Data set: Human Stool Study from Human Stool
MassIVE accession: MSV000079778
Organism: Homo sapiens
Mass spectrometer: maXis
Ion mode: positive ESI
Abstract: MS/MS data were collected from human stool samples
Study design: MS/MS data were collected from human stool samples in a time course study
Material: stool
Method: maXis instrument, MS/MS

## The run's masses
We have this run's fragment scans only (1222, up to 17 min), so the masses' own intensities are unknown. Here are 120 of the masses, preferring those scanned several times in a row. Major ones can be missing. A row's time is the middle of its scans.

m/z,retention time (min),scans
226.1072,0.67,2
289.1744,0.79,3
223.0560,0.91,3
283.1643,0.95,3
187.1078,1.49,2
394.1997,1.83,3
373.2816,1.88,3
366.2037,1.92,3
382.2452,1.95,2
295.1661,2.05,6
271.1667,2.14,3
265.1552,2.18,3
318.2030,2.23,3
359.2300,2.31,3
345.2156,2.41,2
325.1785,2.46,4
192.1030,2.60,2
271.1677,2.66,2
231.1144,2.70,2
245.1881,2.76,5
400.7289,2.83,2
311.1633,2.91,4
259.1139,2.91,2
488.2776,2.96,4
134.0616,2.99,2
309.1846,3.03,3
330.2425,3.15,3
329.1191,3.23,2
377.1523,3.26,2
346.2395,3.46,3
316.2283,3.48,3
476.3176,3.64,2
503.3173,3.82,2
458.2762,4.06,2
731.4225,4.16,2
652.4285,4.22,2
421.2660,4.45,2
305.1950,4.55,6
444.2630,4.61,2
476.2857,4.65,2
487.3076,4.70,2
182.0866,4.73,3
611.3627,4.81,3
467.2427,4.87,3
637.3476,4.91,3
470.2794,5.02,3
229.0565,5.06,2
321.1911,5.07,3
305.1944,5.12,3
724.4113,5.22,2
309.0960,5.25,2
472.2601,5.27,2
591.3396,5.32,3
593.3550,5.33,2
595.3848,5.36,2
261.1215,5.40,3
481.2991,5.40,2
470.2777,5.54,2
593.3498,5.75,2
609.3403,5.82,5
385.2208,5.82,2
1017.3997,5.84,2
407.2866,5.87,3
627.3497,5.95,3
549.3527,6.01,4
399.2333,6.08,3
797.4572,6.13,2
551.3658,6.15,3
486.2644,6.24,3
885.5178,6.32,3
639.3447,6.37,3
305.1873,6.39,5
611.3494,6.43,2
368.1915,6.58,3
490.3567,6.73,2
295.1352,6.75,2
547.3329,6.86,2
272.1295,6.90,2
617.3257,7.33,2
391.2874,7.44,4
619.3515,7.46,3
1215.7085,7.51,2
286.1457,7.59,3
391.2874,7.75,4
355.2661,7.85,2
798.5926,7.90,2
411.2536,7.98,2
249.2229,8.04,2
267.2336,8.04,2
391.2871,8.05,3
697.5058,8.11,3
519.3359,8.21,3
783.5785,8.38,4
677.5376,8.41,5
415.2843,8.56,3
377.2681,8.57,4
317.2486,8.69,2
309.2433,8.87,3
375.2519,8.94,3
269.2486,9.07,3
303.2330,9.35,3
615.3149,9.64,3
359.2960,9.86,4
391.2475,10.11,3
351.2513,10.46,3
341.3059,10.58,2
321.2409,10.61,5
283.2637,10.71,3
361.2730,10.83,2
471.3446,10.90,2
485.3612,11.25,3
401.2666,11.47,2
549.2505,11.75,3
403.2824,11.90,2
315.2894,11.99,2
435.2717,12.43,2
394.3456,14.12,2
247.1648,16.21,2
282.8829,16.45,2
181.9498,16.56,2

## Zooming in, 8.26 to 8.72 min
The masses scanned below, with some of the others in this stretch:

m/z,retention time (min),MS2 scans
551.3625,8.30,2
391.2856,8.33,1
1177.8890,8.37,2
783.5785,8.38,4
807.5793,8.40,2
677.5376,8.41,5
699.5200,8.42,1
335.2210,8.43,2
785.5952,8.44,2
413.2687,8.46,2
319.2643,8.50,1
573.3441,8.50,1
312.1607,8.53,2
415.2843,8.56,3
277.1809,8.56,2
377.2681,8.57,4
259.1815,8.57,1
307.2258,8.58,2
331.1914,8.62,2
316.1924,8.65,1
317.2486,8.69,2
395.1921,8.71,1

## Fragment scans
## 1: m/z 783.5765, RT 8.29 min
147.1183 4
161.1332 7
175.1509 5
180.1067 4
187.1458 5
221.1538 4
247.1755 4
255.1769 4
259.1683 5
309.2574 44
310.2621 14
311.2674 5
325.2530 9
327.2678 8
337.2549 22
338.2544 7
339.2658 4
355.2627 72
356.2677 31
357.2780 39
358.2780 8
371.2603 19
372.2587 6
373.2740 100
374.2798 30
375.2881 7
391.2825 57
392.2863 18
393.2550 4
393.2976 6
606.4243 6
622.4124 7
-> Likely formula C48H78O8 ([M+H]+, ion C48H79O8+). A better scan would help confirm this.
Assigned peaks:
  393.2976 = C24H41O4+
  393.2550 = C30H33+
  391.2825 = C24H39O4+
  375.2881 = C24H39O3+
  373.2740 = C24H37O3+
  371.2603 = C24H35O3+
  357.2780 = C24H37O2+
  355.2627 = C24H35O2+
  337.2549 = C24H33O+
  327.2678 = C23H35O+
  325.2530 = C23H33O+
  309.2574 = C23H33+
  259.1683 = C17H23O2+
  221.1538 = C14H21O2+
  161.1332 = C12H17+
Structure candidates for C48H78O8 [M+H]+, most likely first:
  27% CC(CCC(=O)O)C1CCC2C3C(O)CC4CC(OC(=O)CCC(C)C5CCC6C7C(O)CC8CC(O)CCC8(C)C7CC(O)C56C)CCC4(C)C3CCC12C
  7% CC(CCC(=O)OC1CCC2(C)C(C1)CC(O)C1C2CC(O)C2(C)C(C(C)CCC(=O)O)CCC12)C1CCC2C3CCC4CC(O)CCC4(C)C3CC(O)C12C
  5% CC(CCC(=O)OC1CCC2(C)C(C1)CC(O)C1C2CC(O)C2(C)C(C(C)CCC(=O)O)CCC12)C1CCC2C3C(O)CC4CC(O)CCC4(C)C3CCC12C
  61% none of these

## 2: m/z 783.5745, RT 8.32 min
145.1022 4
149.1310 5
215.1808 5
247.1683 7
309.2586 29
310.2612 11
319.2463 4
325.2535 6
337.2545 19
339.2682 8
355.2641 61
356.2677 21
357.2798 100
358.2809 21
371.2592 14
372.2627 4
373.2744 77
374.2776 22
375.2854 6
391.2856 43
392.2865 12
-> Ion formula probably C48H79O8+.
Assigned peaks:
  391.2856 = C24H39O4+
  373.2744 = C24H37O3+
  371.2592 = C24H35O3+
  357.2798 = C24H37O2+
  355.2641 = C24H35O2+
  339.2682 = C24H35O+
  337.2545 = C24H33O+
  325.2535 = C23H33O+
  319.2463 = C17H35O5+
  309.2586 = C23H33+
  247.1683 = C16H23O2+
  215.1808 = C16H23+
  145.1022 = C11H13+
Structure candidates for C48H78O8 [M+H]+, most likely first:
  29% CC(CCC(=O)OC1CCC2(C)C(C1)CC(O)C1C2CC(O)C2(C)C(C(C)CCC(=O)O)CCC12)C1CCC2C3CCC4CC(O)CCC4(C)C3CC(O)C12C
  14% CC(CCC(=O)O)C1CCC2C3C(O)CC4CC(OC(=O)CCC(C)C5CCC6C7C(O)CC8CC(O)CCC8(C)C7CC(O)C56C)CCC4(C)C3CCC12C
  4% CC(CCC(=O)OC1CCC2(C)C(C1)CC(O)C1C2CC(O)C2(C)C(C(C)CCC(=O)O)CCC12)C1CCC2C3C(O)CC4CC(O)CCC4(C)C3CCC12C
  53% none of these

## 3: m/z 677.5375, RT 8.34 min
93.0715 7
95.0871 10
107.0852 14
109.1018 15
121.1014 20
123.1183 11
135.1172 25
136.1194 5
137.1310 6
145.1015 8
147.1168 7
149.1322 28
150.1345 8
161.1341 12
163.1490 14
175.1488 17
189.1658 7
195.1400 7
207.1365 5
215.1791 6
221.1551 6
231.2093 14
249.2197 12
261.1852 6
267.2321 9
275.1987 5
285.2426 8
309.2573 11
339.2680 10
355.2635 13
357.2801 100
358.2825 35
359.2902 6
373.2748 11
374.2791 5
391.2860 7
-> By mass alone: 163.1490 C12H19+, 149.1322 C11H17+, 147.1168 C11H15+, 145.1015 C11H13+, 135.1172 C10H15+, 121.1014 C9H13+, 109.1018 C8H13+, 107.0852 C8H11+. No formula scored well. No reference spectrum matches.

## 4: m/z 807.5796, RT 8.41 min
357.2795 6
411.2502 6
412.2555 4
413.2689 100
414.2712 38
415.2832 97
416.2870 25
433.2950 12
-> Composition C48H80NaO8+; not identified further. Class: Steroids and steroid derivatives.
Assigned peaks:
  411.2502 = C24H36NaO4+
  357.2795 = C24H37O2+

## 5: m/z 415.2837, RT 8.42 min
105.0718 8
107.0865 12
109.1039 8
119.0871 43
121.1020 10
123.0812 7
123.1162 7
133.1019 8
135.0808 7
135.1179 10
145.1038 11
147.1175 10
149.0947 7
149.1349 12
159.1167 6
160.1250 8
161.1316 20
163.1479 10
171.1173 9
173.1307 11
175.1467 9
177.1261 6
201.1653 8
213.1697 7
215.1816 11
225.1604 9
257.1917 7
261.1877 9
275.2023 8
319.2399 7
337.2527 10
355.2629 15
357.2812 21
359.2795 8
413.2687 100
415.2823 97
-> Composition C24H40NaO4+; not identified further.

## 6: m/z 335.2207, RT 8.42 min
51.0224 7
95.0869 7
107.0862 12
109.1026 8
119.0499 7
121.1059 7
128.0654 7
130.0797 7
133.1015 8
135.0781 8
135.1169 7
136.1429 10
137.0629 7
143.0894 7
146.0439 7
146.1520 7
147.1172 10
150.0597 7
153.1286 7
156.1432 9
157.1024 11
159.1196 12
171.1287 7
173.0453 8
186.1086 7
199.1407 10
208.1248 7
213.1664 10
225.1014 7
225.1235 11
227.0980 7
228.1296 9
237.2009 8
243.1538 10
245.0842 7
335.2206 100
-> Ion formula probably C20H31O4+. The call may need more than this one scan.

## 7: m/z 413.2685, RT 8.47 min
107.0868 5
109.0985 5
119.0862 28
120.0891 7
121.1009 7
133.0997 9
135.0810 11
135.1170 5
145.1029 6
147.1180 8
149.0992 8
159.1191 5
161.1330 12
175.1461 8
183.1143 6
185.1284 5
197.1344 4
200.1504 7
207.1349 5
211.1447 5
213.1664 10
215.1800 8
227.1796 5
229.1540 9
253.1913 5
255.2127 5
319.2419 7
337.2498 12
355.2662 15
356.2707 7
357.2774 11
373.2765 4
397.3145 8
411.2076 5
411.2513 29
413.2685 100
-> Composition C24H38NaO4+; not identified further. Class: Steroids and steroid derivatives.
Assigned peaks:
  413.2685 = C24H38NaO4+ (precursor)
  373.2765 = C24H37O3+
  337.2498 = C22H34NaO+
  255.2127 = C19H27+
  227.1796 = C17H23+
  215.1800 = C16H23+
  207.1349 = C11H20NaO2+
  161.1330 = C12H17+
  147.1180 = C11H15+
  135.1170 = C10H15+
  135.0810 = C9H11O+
  121.1009 = C9H13+
  119.0862 = C9H11+

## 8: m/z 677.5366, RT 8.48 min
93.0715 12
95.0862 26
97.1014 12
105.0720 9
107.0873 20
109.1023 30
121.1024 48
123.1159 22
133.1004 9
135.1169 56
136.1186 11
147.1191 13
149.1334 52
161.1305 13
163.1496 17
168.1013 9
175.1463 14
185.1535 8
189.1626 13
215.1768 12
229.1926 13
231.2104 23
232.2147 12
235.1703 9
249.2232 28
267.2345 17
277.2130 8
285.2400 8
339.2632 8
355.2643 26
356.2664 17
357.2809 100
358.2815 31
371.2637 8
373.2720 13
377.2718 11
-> By mass alone: 149.1334 C11H17+, 135.1169 C10H15+, 121.1024 C9H13+, 109.1023 C8H13+, 97.1014 C7H13+, 95.0862 C7H11+. No formula scored well. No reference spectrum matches.

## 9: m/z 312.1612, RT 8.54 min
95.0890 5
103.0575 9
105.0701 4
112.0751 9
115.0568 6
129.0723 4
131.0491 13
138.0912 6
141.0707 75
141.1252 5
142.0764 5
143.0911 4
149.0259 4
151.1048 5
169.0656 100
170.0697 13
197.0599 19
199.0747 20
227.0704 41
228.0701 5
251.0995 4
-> Composition C19H22NO3+; not identified further. Class: Benzodioxoles.
Assigned peaks:
  227.0704 = C14H11O3+
  199.0747 = C13H11O2+
  197.0599 = C13H9O2+
  169.0656 = C12H9O+
  141.0707 = C11H9+
  138.0912 = C8H12NO+
  131.0491 = C9H7O+
  112.0751 = C6H10NO+
  105.0701 = C8H9+

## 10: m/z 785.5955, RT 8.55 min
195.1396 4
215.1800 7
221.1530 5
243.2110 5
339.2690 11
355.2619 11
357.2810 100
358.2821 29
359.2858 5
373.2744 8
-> Composition C48H81O8+; not identified further. Class: Steroids and steroid derivatives.
Assigned peaks:
  373.2744 = C24H37O3+
  357.2810 = C24H37O2+
  355.2619 = C24H35O2+
  339.2690 = C24H35O+
  243.2110 = C18H27+
  221.1530 = C14H21O2+
  215.1800 = C16H23+

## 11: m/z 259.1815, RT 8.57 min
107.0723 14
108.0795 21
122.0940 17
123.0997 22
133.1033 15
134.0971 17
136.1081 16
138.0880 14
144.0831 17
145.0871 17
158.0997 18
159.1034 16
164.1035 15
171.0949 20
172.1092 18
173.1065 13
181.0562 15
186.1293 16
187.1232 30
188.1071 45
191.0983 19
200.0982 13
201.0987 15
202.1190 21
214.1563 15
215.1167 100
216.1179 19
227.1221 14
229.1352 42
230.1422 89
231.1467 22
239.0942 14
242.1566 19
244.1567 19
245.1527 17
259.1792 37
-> Ion formula probably C16H23N2O+.

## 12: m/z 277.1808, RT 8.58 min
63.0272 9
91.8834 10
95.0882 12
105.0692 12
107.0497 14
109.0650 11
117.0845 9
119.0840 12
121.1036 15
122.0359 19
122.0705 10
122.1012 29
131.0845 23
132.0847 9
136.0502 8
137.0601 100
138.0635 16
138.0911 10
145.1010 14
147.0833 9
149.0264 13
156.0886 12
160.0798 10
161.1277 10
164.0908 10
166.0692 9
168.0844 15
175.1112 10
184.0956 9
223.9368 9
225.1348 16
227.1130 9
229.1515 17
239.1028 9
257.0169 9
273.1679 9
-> Composition C17H25O3+; not identified further. Some main peaks are unassigned, so the spectrum may be mixed.

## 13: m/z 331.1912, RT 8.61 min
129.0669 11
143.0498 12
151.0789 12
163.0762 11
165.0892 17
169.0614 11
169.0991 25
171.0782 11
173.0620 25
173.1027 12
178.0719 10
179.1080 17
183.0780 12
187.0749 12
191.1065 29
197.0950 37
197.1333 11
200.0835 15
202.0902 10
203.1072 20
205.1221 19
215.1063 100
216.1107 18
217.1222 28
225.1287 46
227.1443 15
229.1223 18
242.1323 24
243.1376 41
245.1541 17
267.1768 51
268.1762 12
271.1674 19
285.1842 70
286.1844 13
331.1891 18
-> Tentatively Carnosol, CC(C)c1cc2c(c(O)c1O)C13CCCC(C)(C)C1CC2OC3=O (C20H26O4, [M+H]+). Class: Prenol lipids.
Assigned peaks:
  331.1891 = C20H27O4+ (precursor)
  285.1842 = C19H25O2+
  245.1541 = C16H21O2+
  243.1376 = C16H19O2+
  229.1223 = C15H17O2+
  227.1443 = C16H19O+
  225.1287 = C16H17O+
  217.1222 = C14H17O2+
  215.1063 = C14H15O2+
  205.1221 = C13H17O2+
  203.1072 = C13H15O2+
  200.0835 = C13H12O2+•
  197.1333 = C15H17+
  197.0950 = C14H13O+
  191.1065 = C12H15O2+
  187.0749 = C12H11O2+
  179.1080 = C11H15O2+
  163.0762 = C10H11O2+
  143.0498 = C10H7O+
Structure candidates for C20H26O4 [M+H]+, most likely first:
  61% Carnosol, CC(C)c1cc2c(c(O)c1O)C13CCCC(C)(C)C1CC2OC3=O
  5% CC(C)c1cc2c(c(O)c1O)C1C3CCC(C)(C)C1CC2OC3=O
  4% CC(C)c1cc(O)c2c(c1O)C1CC3C(C)(C)CCCC23C(=O)O1
  3% CC(C)C1=CC(=O)C2=C(CCC3C(C)(C)CCCC23C(=O)O)C1=O
  27% none of these

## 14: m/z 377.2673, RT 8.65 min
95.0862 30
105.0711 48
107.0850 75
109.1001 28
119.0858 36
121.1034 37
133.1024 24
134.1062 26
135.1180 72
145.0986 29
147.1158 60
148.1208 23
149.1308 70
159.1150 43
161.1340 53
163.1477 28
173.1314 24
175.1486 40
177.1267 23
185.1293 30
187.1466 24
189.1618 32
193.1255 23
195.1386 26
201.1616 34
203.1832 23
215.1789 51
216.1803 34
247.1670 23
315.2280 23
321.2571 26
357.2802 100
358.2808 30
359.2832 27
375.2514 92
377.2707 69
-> Ion formula probably C23H37O4+. A better scan would help confirm this.

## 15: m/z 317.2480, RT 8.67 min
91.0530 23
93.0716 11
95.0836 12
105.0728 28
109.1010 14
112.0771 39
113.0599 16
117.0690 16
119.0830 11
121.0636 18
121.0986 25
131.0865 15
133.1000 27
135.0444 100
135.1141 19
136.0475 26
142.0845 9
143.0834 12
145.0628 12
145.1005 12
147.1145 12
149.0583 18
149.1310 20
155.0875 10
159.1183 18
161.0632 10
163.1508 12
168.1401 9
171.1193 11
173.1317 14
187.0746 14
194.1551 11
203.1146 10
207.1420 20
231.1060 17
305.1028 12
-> Composition C21H33O2+; not identified further. A better scan would help confirm this.

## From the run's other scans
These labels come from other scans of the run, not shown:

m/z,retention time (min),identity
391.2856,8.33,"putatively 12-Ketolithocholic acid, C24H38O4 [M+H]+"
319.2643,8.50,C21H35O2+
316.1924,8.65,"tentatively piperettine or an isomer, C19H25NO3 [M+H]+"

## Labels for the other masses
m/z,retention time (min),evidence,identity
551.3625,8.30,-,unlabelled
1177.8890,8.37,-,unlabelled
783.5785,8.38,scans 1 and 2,probably C48H78O8 [M+H]+
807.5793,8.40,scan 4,C48H80NaO8+
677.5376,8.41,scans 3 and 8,unlabelled
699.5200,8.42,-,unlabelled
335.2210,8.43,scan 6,tentatively C20H31O4+
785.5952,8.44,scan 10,C48H81O8+
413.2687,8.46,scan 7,C24H38NaO4+
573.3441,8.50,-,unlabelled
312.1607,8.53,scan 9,C19H22NO3+
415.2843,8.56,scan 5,probably C24H40NaO4+
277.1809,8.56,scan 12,probably C17H25O3+ (the spectrum may be mixed)
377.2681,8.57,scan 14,tentatively C23H37O4+
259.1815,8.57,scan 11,tentatively C16H23N2O+
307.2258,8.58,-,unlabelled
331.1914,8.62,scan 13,"tentatively Carnosol, C20H26O4 [M+H]+"
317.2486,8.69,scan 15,probably C21H33O2+
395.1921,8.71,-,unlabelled